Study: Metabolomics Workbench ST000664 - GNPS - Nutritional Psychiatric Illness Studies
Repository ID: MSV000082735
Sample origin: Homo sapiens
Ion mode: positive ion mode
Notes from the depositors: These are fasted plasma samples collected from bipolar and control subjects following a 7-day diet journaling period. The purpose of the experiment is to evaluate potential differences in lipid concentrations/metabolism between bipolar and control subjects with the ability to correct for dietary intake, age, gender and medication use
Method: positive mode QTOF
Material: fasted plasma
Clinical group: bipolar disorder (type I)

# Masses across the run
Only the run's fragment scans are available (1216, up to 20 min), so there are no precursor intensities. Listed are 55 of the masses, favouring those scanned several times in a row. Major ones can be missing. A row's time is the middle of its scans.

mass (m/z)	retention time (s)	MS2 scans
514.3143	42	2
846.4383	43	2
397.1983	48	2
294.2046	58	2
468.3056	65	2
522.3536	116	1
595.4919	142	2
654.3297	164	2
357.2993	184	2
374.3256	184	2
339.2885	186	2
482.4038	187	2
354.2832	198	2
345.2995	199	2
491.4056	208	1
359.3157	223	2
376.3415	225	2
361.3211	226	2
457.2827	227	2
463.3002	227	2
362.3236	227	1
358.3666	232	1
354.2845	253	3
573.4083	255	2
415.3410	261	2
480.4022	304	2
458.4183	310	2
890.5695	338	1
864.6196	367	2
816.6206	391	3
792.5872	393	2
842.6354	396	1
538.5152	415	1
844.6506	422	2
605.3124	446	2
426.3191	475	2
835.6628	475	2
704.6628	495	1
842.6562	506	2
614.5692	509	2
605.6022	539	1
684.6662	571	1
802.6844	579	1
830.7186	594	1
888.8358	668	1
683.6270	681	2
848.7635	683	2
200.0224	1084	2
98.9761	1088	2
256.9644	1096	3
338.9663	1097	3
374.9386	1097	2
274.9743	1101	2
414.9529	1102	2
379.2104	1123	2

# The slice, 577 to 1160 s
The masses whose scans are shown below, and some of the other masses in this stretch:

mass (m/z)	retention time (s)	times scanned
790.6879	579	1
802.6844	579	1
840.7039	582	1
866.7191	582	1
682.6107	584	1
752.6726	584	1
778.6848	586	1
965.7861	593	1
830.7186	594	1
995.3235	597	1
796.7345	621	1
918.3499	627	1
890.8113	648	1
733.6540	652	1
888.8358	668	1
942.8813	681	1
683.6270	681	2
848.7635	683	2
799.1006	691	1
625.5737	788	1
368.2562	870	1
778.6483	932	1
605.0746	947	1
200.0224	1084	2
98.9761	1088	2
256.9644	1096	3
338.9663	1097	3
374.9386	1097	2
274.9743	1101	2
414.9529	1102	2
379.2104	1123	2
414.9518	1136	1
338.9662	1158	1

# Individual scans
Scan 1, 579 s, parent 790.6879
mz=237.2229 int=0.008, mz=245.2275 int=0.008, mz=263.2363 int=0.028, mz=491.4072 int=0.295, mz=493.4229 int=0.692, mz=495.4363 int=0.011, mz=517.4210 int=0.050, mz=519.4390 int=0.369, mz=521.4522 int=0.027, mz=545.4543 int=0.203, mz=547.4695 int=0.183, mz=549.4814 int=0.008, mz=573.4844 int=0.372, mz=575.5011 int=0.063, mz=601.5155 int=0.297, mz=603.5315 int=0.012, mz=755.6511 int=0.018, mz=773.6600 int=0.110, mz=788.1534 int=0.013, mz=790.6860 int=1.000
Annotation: Lipid: TG 46:3 (C49H88O6, [M+NH4]+).
Fragment ions:
790.6860: C49H92NO6+ precursor
601.5155: C39H69O4+
575.5011: C37H67O4+
573.4844: C37H65O4+
547.4695: C35H63O4+
545.4543: C35H61O4+
519.4390: C33H59O4+
493.4229: C31H57O4+
491.4072: C31H55O4+
263.2363: C18H31O+

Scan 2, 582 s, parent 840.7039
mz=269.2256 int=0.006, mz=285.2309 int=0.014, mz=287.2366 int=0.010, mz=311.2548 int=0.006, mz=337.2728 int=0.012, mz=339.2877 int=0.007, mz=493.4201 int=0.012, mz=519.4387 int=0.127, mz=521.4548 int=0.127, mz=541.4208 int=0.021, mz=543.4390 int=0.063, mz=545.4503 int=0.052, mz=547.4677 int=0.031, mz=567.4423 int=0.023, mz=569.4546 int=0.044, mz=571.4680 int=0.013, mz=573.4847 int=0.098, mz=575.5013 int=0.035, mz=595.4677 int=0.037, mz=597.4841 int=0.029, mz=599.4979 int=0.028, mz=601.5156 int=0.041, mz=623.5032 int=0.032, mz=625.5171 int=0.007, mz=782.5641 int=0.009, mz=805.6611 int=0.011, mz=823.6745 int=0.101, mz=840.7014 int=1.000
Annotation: The ion is best explained as C53H94NO6+.
Fragment ions:
840.7014: C53H94NO6+ precursor
625.5171: C41H69O4+
623.5032: C41H67O4+
601.5156: C39H69O4+
597.4841: C39H65O4+
575.5013: C37H67O4+
573.4847: C37H65O4+
569.4546: C37H61O4+
567.4423: C37H59O4+
543.4390: C35H59O4+
521.4548: C33H61O4+
519.4387: C33H59O4+
339.2877: C21H39O3+
337.2728: C21H37O3+
287.2366: C20H31O+
269.2256: C20H29+

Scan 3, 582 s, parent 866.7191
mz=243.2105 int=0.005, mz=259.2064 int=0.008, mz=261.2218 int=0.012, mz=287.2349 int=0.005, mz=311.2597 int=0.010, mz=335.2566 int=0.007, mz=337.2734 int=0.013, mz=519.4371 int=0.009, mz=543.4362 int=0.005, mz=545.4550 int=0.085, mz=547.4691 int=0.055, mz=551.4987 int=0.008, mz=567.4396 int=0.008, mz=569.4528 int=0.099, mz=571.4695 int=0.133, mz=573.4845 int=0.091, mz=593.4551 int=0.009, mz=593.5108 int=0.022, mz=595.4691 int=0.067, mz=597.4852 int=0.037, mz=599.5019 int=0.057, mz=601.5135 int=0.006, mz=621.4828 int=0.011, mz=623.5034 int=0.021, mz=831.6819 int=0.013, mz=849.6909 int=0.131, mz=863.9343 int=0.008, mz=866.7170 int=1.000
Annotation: Ion formula C55H96NO6+; adduct and structure open. Likely class: Glycerolipids.
Fragment ions:
866.7170: C55H96NO6+ precursor
831.6819: C55H91O5+ (loss of H2O + NH3)
623.5034: C41H67O4+
599.5019: C39H67O4+
597.4852: C39H65O4+
595.4691: C39H63O4+
593.5108: C37H69O5+
593.4551: C39H61O4+
573.4845: C37H65O4+
571.4695: C37H63O4+
567.4396: C37H59O4+
547.4691: C35H63O4+
545.4550: C35H61O4+
337.2734: C21H37O3+
335.2566: C21H35O3+
311.2597: C19H35O3+
261.2218: C18H29O+
259.2064: C18H27O+
243.2105: C18H27+

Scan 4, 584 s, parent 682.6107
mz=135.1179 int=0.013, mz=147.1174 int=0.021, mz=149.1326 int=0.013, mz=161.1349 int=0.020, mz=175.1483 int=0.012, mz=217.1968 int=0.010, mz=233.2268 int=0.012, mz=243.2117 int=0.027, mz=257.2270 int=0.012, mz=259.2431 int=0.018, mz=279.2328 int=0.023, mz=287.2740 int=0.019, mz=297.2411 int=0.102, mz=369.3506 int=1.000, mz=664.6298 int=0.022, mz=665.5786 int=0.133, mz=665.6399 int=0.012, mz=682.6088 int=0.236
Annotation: Lipid CE 18:2;O (C45H76O3, [M+NH4]+); chains and positions are not fixed.
Fragment ions:
682.6088: C45H80NO3+ precursor
369.3506: C27H45+
297.2411: C18H33O3+

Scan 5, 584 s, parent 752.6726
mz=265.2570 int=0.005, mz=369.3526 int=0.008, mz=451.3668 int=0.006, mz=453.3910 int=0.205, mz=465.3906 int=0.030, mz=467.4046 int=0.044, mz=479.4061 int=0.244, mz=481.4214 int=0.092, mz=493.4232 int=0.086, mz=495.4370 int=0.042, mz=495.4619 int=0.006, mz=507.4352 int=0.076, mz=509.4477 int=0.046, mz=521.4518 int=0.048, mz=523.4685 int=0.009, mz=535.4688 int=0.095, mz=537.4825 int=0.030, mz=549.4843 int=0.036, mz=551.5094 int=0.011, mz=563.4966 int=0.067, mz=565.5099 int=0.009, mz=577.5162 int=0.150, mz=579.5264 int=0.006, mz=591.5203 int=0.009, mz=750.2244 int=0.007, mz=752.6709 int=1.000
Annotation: Level 3: TG 43:1 | C46H86O6 | [M+NH4]+.
Fragment ions:
752.6709: C46H90NO6+ precursor
577.5162: C37H69O4+
549.4843: C35H65O4+
535.4688: C34H63O4+
493.4232: C31H57O4+

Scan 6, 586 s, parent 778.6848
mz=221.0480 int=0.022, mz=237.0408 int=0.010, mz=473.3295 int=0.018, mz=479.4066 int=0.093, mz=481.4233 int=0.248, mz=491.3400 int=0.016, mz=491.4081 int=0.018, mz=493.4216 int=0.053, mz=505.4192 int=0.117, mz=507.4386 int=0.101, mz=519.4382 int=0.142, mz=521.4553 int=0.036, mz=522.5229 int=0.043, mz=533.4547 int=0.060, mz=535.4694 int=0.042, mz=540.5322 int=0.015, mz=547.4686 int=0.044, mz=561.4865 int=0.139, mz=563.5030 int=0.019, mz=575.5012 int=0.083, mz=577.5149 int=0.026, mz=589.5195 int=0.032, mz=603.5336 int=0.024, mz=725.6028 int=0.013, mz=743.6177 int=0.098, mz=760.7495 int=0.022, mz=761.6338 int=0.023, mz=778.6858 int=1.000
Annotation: Lipid: TG 45:2 (C48H88O6, [M+NH4]+).
Fragment ions:
778.6858: C48H92NO6+ precursor
603.5336: C39H71O4+
589.5195: C38H69O4+
575.5012: C37H67O4+
563.5030: C36H67O4+
561.4865: C36H65O4+
540.5322: C34H70NO3+
535.4694: C34H63O4+
533.4547: C34H61O4+
522.5229: C34H68NO2+
521.4553: C33H61O4+
519.4382: C33H59O4+
507.4386: C32H59O4+
491.4081: C31H55O4+
481.4233: C30H57O4+
479.4066: C30H55O4+

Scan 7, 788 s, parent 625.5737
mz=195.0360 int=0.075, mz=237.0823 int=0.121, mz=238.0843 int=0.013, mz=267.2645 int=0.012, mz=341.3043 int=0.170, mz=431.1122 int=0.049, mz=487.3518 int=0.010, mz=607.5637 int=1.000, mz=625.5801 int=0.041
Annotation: Tentative composition C39H77O5+.
Fragment ions:
625.5801: C39H77O5+ precursor
607.5637: C39H75O4+ (loss of H2O)
341.3043: C21H41O3+

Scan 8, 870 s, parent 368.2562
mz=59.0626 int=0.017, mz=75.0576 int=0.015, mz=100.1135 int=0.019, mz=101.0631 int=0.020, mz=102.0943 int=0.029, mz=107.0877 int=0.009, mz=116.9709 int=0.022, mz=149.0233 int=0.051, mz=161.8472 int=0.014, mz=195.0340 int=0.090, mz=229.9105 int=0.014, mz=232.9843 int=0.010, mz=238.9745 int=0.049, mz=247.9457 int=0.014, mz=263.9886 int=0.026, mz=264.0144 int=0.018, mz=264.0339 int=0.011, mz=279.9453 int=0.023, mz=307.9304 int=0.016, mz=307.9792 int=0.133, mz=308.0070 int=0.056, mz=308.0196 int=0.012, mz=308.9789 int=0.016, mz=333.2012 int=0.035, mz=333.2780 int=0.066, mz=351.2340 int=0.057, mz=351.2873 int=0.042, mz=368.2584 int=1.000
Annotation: Losses from the precursor: NH3 to 351.2340. By mass alone: 100.1135 C6H14N+.

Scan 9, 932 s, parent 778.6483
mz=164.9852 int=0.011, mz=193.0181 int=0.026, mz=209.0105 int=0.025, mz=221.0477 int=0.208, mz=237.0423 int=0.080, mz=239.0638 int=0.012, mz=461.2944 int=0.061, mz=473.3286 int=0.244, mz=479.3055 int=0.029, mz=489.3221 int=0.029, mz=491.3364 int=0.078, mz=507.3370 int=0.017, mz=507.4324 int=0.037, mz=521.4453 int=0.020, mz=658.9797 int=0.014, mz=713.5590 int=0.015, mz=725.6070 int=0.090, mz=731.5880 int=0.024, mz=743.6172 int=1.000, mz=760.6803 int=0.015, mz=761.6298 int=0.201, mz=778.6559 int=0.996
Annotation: Losses from the precursor: NH3 to 761.6298, H2O + NH3 to 743.6172.

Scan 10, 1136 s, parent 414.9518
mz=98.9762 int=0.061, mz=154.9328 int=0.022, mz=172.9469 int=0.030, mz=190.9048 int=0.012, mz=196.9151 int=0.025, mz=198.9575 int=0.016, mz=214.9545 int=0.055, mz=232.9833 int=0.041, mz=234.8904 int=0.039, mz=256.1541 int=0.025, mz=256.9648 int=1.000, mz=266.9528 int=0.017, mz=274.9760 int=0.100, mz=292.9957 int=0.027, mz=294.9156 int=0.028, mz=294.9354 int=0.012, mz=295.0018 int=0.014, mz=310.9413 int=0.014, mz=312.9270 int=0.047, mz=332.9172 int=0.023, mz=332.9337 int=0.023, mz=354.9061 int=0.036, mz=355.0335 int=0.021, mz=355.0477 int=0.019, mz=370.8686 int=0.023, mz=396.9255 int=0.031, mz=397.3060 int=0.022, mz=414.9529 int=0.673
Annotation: Reads as inorganic or metal-containing ion.

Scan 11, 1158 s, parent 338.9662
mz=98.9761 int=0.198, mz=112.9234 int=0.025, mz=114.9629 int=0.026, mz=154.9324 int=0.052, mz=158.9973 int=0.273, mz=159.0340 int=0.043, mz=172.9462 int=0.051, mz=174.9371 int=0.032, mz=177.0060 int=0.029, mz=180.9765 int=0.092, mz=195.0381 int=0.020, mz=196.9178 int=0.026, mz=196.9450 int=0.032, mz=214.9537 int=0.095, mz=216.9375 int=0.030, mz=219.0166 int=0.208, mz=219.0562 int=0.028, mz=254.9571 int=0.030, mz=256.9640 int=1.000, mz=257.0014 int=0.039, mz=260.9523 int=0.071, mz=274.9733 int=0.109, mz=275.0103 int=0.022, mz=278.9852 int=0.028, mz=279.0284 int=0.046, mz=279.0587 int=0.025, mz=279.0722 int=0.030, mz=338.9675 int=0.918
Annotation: Reads as inorganic or metal-containing ion.

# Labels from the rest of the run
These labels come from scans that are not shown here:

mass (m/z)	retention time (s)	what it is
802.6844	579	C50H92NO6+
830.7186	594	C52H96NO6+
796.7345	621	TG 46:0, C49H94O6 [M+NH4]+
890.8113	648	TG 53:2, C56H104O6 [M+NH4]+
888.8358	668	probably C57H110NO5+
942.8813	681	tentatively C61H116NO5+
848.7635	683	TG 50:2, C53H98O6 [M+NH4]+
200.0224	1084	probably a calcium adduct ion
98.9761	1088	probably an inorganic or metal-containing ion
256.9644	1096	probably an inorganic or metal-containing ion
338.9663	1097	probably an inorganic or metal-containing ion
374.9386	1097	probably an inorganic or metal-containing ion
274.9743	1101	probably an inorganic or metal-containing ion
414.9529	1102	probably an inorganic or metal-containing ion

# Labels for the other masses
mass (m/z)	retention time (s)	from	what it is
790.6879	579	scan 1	TG 46:3, C49H88O6 [M+NH4]+
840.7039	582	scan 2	C53H94NO6+
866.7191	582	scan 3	C55H96NO6+
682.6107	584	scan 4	CE 18:2;O, C45H76O3 [M+NH4]+
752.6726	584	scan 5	TG 43:1, C46H86O6 [M+NH4]+
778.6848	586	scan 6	TG 45:2, C48H88O6 [M+NH4]+
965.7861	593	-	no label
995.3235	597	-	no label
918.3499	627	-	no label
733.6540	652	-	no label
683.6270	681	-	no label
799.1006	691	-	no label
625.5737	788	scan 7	tentatively C39H77O5+
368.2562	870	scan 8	no label
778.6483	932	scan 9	no label
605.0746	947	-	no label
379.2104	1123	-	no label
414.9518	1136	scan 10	probably an inorganic or metal-containing ion
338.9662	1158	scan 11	probably an inorganic or metal-containing ion